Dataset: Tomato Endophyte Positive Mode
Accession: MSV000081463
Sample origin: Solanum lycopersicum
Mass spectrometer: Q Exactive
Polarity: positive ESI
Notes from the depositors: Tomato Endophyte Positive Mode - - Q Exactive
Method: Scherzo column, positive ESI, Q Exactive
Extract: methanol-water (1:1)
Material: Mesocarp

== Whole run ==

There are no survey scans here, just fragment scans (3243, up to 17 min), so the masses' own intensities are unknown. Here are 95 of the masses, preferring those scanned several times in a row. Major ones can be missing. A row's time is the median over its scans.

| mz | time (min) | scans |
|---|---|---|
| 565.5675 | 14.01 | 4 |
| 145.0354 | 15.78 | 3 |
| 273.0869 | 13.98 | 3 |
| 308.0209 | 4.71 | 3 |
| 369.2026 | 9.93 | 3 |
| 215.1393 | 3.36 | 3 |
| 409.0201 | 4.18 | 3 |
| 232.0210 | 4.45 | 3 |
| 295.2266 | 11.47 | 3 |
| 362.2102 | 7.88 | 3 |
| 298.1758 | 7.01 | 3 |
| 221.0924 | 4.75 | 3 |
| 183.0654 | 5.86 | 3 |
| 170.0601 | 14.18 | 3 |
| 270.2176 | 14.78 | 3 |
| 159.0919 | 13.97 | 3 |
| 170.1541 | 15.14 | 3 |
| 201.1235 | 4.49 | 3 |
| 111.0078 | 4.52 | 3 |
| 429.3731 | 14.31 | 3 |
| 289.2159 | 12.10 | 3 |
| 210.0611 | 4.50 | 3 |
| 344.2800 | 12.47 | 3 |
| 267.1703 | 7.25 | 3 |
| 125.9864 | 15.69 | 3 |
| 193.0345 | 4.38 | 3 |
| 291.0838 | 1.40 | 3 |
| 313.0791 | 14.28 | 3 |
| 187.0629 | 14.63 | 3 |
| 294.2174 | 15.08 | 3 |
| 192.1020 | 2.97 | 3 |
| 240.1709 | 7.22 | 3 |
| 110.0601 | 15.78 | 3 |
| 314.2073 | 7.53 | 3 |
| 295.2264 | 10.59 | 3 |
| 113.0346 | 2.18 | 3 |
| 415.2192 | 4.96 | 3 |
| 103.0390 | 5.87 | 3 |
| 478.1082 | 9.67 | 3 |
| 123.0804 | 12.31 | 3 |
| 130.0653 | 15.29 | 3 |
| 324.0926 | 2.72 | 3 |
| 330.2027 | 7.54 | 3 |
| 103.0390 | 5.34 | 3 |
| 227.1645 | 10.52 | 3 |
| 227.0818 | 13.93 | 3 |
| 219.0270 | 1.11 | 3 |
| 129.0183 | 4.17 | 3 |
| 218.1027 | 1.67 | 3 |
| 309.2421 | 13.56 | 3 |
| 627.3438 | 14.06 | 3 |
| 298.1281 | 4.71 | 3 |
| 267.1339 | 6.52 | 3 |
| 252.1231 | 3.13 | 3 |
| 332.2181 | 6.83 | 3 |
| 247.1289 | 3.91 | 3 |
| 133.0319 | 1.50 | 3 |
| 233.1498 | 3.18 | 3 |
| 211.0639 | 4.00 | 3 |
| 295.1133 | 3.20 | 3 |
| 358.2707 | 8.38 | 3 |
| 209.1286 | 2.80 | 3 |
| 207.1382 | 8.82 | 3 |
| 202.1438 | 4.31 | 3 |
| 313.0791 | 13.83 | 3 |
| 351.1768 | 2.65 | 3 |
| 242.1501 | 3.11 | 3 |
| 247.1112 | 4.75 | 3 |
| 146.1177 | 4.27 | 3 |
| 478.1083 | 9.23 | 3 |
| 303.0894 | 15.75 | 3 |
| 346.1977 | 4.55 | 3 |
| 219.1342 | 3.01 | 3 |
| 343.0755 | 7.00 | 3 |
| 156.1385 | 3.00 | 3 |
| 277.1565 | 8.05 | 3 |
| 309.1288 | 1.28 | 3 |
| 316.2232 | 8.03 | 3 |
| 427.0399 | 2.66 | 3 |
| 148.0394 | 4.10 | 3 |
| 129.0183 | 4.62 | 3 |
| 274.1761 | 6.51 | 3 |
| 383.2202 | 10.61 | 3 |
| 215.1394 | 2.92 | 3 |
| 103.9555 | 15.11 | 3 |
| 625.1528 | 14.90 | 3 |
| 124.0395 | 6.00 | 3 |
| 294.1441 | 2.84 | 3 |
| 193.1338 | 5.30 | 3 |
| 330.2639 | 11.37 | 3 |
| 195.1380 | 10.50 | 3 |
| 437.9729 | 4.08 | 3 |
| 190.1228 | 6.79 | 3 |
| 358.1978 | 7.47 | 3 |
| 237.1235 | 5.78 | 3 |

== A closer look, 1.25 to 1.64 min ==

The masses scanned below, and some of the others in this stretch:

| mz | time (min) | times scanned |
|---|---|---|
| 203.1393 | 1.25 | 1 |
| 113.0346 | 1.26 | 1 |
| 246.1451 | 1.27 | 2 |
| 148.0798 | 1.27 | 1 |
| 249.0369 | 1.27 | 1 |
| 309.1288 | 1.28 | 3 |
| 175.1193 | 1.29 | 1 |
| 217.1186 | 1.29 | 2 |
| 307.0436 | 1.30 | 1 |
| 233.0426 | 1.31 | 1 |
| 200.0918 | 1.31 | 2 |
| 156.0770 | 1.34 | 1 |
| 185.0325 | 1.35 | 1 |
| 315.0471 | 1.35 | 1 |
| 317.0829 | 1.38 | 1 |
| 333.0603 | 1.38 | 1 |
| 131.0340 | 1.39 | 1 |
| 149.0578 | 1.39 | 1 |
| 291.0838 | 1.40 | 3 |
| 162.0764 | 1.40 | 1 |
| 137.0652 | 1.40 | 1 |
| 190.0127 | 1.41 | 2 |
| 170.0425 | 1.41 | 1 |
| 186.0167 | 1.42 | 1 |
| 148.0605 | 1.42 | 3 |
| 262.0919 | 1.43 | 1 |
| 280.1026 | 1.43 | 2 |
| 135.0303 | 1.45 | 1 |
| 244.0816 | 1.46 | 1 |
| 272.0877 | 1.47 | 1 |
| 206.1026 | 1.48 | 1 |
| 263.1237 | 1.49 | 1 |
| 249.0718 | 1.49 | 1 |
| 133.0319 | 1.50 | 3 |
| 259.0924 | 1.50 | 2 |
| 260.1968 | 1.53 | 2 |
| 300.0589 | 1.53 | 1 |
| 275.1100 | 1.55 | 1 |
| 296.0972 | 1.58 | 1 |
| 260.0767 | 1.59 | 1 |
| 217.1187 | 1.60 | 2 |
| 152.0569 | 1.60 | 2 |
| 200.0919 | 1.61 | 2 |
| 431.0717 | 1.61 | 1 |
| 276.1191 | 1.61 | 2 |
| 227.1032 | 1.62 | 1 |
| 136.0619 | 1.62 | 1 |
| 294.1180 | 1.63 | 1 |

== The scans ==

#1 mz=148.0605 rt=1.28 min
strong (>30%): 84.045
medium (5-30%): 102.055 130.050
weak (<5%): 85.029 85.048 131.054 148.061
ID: glutamic acid, C5H9NO4, [M+H]+, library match (level 2). SMILES NC(CCC(=O)O)C(=O)O. (Organic acids and derivatives / Carboxylic acids and derivatives).
Peaks:
- 148.061: precursor
- 130.050: C5H8NO3+
- 102.055: C4H8NO2+
- 85.029: C4H5O2+
- 84.045: C4H6NO+

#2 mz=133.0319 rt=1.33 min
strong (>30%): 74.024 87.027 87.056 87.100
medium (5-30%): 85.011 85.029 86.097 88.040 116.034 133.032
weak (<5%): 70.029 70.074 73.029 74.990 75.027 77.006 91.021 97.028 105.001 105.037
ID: The ion is C5H9O2S+. This scan alone may not settle the call. Some main peaks are unassigned, so the spectrum may be mixed.

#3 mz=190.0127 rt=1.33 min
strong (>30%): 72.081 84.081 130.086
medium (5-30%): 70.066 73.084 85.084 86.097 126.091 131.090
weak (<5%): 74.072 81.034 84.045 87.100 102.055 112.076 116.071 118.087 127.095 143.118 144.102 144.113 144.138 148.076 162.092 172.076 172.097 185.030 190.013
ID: Not annotated.

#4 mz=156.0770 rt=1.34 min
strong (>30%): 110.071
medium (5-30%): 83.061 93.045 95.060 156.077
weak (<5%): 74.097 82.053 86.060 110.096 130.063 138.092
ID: histidine, C6H9N3O2, [M+H]+, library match (level 2). SMILES NC(Cc1cnc[nH]1)C(=O)O. Compound class: Organic acids and derivatives > Carboxylic acids and derivatives.
Peaks:
- 156.077: precursor
- 110.071: C5H8N3+ histidine immonium
- 95.060: C5H7N2+
- 93.045: C5H5N2+
- 83.061: C4H7N2+ (*Cc1cnc[nH]1)

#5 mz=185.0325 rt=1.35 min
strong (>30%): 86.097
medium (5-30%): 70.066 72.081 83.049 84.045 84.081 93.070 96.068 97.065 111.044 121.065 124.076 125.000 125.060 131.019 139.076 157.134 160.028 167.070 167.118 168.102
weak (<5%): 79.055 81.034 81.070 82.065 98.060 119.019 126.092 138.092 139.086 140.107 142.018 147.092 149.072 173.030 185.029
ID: Ion formula probably C5H10KN2O3+. This ion alone may not settle the call.

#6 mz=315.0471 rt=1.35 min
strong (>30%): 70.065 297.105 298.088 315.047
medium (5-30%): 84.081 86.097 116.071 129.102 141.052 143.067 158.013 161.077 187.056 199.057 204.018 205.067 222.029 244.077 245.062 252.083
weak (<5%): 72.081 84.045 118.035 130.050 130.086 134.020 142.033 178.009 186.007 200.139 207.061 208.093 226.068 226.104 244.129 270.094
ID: Fragments with one fitting formula: 130.050 C5H8NO3+, 116.071 C5H10NO2+, 86.097 C5H12N+, 84.081 C5H10N+, 84.045 C4H6NO+, 72.081 C4H10N+, 70.065 C4H8N+.

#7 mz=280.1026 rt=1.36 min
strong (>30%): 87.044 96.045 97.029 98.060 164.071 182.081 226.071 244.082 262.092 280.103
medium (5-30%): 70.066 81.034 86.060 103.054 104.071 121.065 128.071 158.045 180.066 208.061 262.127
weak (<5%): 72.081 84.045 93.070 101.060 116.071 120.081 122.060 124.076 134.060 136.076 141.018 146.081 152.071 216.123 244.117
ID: C10H18NO8+; most likely C10H17NO8 as [M+H]+. No structure assigned. Confidence 0.80.
Peaks:
- 280.103: precursor
- 262.092: C10H16NO7+
- 244.082: C10H14NO6+
- 226.071: C10H12NO5+
- 208.061: C10H10NO4+
- 182.081: C9H12NO3+
- 180.066: C9H10NO3+
- 164.071: C9H10NO2+
- 158.045: C6H8NO4+
- 152.071: C8H10NO2+
- 146.081: C6H12NO3+
- 136.076: C8H10NO+
- 128.071: C6H10NO2+
- 124.076: C7H10NO+
- 121.065: C8H9O+
- 120.081: C8H10N+
- 116.071: C5H10NO2+
- 104.071: C4H10NO2+
- 103.054: C8H7+
- 101.060: C5H9O2+
- 98.060: C5H8NO+
- 97.029: C5H5O2+
- 96.045: C5H6NO+
- 93.070: C7H9+
- 87.044: C4H7O2+
- 86.060: C4H8NO+
- 84.045: C4H6NO+
- 81.034: C5H5O+
- 72.081: C4H10N+
- 70.066: C4H8N+
Candidates for C10H17NO8 [M+H]+, with the chance of each:
- O=C(O)CCCNC(=O)C1OC(O)C(O)C(O)C1O (in silico) (12%)
- not listed (88%)

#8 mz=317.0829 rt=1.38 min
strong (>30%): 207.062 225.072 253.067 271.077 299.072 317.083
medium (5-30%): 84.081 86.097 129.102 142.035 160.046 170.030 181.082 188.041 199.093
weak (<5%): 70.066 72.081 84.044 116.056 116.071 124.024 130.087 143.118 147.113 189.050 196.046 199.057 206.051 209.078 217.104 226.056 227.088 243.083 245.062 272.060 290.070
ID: Losses from the precursor: H2O to 299.072, CH2O2 to 271.077, CH2O2 + H2O to 253.067, C5H7NO3 to 188.041. Fragments with one fitting formula: 86.097 C5H12N+, 84.081 C5H10N+.

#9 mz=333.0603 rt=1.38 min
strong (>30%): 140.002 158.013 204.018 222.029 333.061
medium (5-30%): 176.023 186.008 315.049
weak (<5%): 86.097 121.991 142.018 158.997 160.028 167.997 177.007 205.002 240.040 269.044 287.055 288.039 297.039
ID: Reads as metal adduct ion. Confidence 0.72.

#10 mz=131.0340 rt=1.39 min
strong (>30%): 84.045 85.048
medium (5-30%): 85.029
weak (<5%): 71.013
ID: C5H7O4+; most likely C5H6O4 as [M+H]+. No structure assigned. Some main peaks are unassigned, so the spectrum may be mixed.

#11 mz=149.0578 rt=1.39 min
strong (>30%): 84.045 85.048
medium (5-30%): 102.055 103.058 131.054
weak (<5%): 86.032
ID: Ion formula probably C7H10NaO2+. This ion alone may not settle the call. Some main peaks are unassigned, so the spectrum may be mixed.

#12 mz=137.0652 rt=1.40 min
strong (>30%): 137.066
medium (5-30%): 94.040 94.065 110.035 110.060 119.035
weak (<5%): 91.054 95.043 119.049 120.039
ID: The ion is C5H6N5+. The selected precursor is its M+1 isotope peak.

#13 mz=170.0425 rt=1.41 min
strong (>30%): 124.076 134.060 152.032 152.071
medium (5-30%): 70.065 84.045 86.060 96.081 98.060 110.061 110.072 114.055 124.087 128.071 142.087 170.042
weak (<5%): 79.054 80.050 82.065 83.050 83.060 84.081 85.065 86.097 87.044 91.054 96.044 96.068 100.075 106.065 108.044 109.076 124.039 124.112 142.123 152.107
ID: Appears at about the same time as scan 1, and together they fit one molecule, C5H9NO4, as [M+H]+ there and [M+Na]+ here. So this ion is probably C5H9NNaO4+.

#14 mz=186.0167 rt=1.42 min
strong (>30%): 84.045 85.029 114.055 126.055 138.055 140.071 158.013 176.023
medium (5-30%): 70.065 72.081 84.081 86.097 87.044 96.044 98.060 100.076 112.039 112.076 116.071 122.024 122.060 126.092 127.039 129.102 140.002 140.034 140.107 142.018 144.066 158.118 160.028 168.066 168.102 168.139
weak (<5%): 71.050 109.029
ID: Elutes with scan 1, and the two masses fit one molecule, C5H9NO4, as [M+H]+ there and [M+K]+ here. That would make the ion C5H9KNO4+.

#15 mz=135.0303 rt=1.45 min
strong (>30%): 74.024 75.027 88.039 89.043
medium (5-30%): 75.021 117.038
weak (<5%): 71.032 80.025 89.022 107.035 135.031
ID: The ion is C5H3N4O+. This ion alone may not settle the call. Some main peaks are unassigned, so the spectrum may be mixed.

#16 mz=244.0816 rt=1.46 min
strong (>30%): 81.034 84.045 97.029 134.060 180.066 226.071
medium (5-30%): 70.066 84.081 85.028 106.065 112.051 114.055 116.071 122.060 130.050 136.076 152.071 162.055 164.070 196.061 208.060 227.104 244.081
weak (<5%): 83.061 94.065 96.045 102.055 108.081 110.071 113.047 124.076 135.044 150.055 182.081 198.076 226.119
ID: The ion is C10H14NO6+. Confidence 0.99. Class: Carboxylic acids and derivatives.
Peaks:
- 244.081: precursor
- 226.071: C10H12NO5+
- 208.060: C10H10NO4+
- 198.076: C9H12NO4+
- 196.061: C9H10NO4+
- 180.066: C9H10NO3+
- 164.070: C9H10NO2+
- 162.055: C9H8NO2+
- 152.071: C8H10NO2+
- 136.076: C8H10NO+
- 134.060: C8H8NO+
- 130.050: C5H8NO3+
- 122.060: C7H8NO+
- 116.071: C5H10NO2+
- 114.055: C5H8NO2+
- 108.081: C7H10N+
- 106.065: C7H8N+
- 97.029: C5H5O2+
- 96.045: C5H6NO+
- 85.028: C4H5O2+
- 84.081: C5H10N+
- 84.045: C4H6NO+
- 81.034: C5H5O+
- 70.066: C4H8N+

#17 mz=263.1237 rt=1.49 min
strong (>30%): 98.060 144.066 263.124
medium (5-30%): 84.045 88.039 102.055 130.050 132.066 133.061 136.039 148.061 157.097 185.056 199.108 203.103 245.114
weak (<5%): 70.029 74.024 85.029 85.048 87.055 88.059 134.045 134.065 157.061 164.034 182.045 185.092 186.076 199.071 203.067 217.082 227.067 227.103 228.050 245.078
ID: C10H19N2O6+; most likely C10H18N2O6 as [M+H]+. No structure assigned. Confidence 0.98. Class: Carboxylic acids and derivatives.
Peaks:
- 263.124: precursor
- 245.114: C10H17N2O5+
- 203.103: C8H15N2O4+
- 199.108: C9H15N2O3+
- 185.056: C7H9N2O4+
- 157.097: C7H13N2O2+
- 148.061: C5H10NO4+
- 144.066: C6H10NO3+
- 136.039: C7H6NO2+
- 133.061: C4H9N2O3+
- 132.066: C5H10NO3+
- 130.050: C5H8NO3+
- 102.055: C4H8NO2+
- 98.060: C5H8NO+
- 88.039: C3H6NO2+
- 84.045: C4H6NO+

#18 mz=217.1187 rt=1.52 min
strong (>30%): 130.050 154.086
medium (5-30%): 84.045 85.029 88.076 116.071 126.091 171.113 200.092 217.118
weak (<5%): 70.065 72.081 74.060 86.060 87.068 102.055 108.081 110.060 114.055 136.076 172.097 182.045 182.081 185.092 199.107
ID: C9H17N2O4+; most likely C9H16N2O4 as [M+H]+. No structure assigned. Confidence 0.99. Class: Carboxylic acids and derivatives.
Peaks:
- 217.118: precursor
- 200.092: C9H14NO4+
- 171.113: C8H15N2O2+
- 154.086: C8H12NO2+
- 130.050: C5H8NO3+
- 126.091: C7H12NO+
- 116.071: C5H10NO2+
- 88.076: C4H10NO+
- 85.029: C4H5O2+
- 84.045: C4H6NO+
- 70.065: C4H8N+
Candidates for C9H16N2O4 [M+H]+, with the chance of each:
- CC(=O)C(C)NC(CCC(N)=O)C(=O)O (in silico) (15%)
- 5-amino-2-morpholin-4-yl-5-oxopentanoic acid, NC(=O)CCC(C(=O)O)N1CCOCC1 (13%)
- not listed (72%)

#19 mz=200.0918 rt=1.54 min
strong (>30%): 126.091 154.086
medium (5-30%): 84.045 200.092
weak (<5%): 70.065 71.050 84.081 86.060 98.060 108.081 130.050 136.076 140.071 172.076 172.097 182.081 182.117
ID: Comes out with scan 18, and the two masses fit one molecule, C9H16N2O4, as [M+H]+ there and [M+H-NH3]+ here. The ion is then C9H14NO4+.
Peaks:
- 200.092: precursor
- 154.086: C8H12NO2+
- 130.050: C5H8NO3+
- 126.091: C7H12NO+
- 84.045: C4H6NO+

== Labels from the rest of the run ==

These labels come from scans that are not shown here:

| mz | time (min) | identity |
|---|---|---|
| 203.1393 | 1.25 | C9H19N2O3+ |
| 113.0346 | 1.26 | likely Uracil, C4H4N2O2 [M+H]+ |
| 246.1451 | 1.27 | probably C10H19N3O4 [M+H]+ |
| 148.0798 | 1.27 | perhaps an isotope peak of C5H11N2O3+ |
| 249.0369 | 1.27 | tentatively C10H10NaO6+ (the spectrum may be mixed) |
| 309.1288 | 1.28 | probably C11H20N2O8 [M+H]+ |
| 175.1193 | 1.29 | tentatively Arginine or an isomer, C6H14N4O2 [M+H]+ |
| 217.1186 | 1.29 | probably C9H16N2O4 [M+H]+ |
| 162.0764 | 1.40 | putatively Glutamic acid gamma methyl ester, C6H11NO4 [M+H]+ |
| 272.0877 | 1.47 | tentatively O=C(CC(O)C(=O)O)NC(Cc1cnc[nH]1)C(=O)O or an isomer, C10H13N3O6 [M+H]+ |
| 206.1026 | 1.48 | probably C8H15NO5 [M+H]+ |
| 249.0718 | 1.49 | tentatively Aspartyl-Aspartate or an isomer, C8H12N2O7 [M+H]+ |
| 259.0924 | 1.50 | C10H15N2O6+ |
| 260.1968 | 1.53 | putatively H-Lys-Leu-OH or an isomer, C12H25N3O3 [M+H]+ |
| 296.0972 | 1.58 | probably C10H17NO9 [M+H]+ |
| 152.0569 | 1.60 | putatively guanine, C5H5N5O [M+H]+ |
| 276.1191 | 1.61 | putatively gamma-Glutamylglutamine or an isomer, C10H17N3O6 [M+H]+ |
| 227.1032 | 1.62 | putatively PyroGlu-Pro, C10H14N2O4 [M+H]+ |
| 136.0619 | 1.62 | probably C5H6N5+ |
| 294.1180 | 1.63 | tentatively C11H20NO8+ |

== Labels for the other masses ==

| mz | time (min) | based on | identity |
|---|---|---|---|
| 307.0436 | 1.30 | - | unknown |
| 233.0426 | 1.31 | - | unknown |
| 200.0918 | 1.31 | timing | probably [M+H-NH3]+ of the molecule that gives 217.1186 (C9H16N2O4) |
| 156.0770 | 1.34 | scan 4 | putatively histidine, C6H9N3O2 [M+H]+ |
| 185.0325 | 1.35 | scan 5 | tentatively C5H10KN2O3+ |
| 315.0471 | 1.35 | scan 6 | unknown |
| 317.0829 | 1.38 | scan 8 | unknown |
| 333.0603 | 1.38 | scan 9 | probably a metal adduct ion |
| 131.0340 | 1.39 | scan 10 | probably C5H6O4 [M+H]+ (the spectrum may be mixed) |
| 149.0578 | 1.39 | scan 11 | tentatively C7H10NaO2+ (the spectrum may be mixed) |
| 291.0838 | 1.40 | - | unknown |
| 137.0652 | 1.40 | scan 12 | perhaps an isotope peak of C5H6N5+ |
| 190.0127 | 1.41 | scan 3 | unknown |
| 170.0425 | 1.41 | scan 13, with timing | probably [M+Na]+ of the molecule that gives 148.0605 (putatively glutamic acid) |
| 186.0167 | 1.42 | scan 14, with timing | probably [M+K]+ of the molecule that gives 148.0605 (putatively glutamic acid) |
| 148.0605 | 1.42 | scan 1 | putatively glutamic acid, C5H9NO4 [M+H]+ |
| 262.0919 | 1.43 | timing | probably [M+H-H2O]+ of the molecule that gives 280.1026 (C10H17NO8) |
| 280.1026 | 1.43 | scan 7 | probably C10H17NO8 [M+H]+ |
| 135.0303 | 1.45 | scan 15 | probably C5H3N4O+ (the spectrum may be mixed) |
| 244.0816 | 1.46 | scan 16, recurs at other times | C10H14NO6+ (perhaps background, or a peak's tail) |
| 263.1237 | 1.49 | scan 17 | probably C10H18N2O6 [M+H]+ |
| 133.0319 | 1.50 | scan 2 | probably C5H9O2S+ (the spectrum may be mixed) |
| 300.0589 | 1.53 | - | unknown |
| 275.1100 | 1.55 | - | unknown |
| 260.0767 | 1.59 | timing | probably [M+H-2H2O]+ of the molecule that gives 296.0972 (C10H17NO9) |
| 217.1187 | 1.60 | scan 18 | probably C9H16N2O4 [M+H]+ |
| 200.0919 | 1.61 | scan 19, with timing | probably [M+H-NH3]+ of the molecule that gives 217.1187 (C9H16N2O4) |
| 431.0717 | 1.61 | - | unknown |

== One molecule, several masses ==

- At 1.29 min, 2 masses probably come from one molecule, C9H16N2O4: 217.1186 [M+H]+ and 200.0918 [M+H-NH3]+.
- At 1.42 min, 3 masses probably come from one molecule, putatively glutamic acid (C5H9NO4): 148.0605 [M+H]+, 170.0425 [M+Na]+ and 186.0167 [M+K]+.
- At 1.43 min, 2 masses probably come from one molecule, C10H17NO8: 280.1026 [M+H]+ and 262.0919 [M+H-H2O]+.
- At 1.58 min, 2 masses probably come from one molecule, C10H17NO9: 296.0972 [M+H]+ and 260.0767 [M+H-2H2O]+.
- At 1.60 min, 2 masses probably come from one molecule, C9H16N2O4: 217.1187 [M+H]+ and 200.0919 [M+H-NH3]+.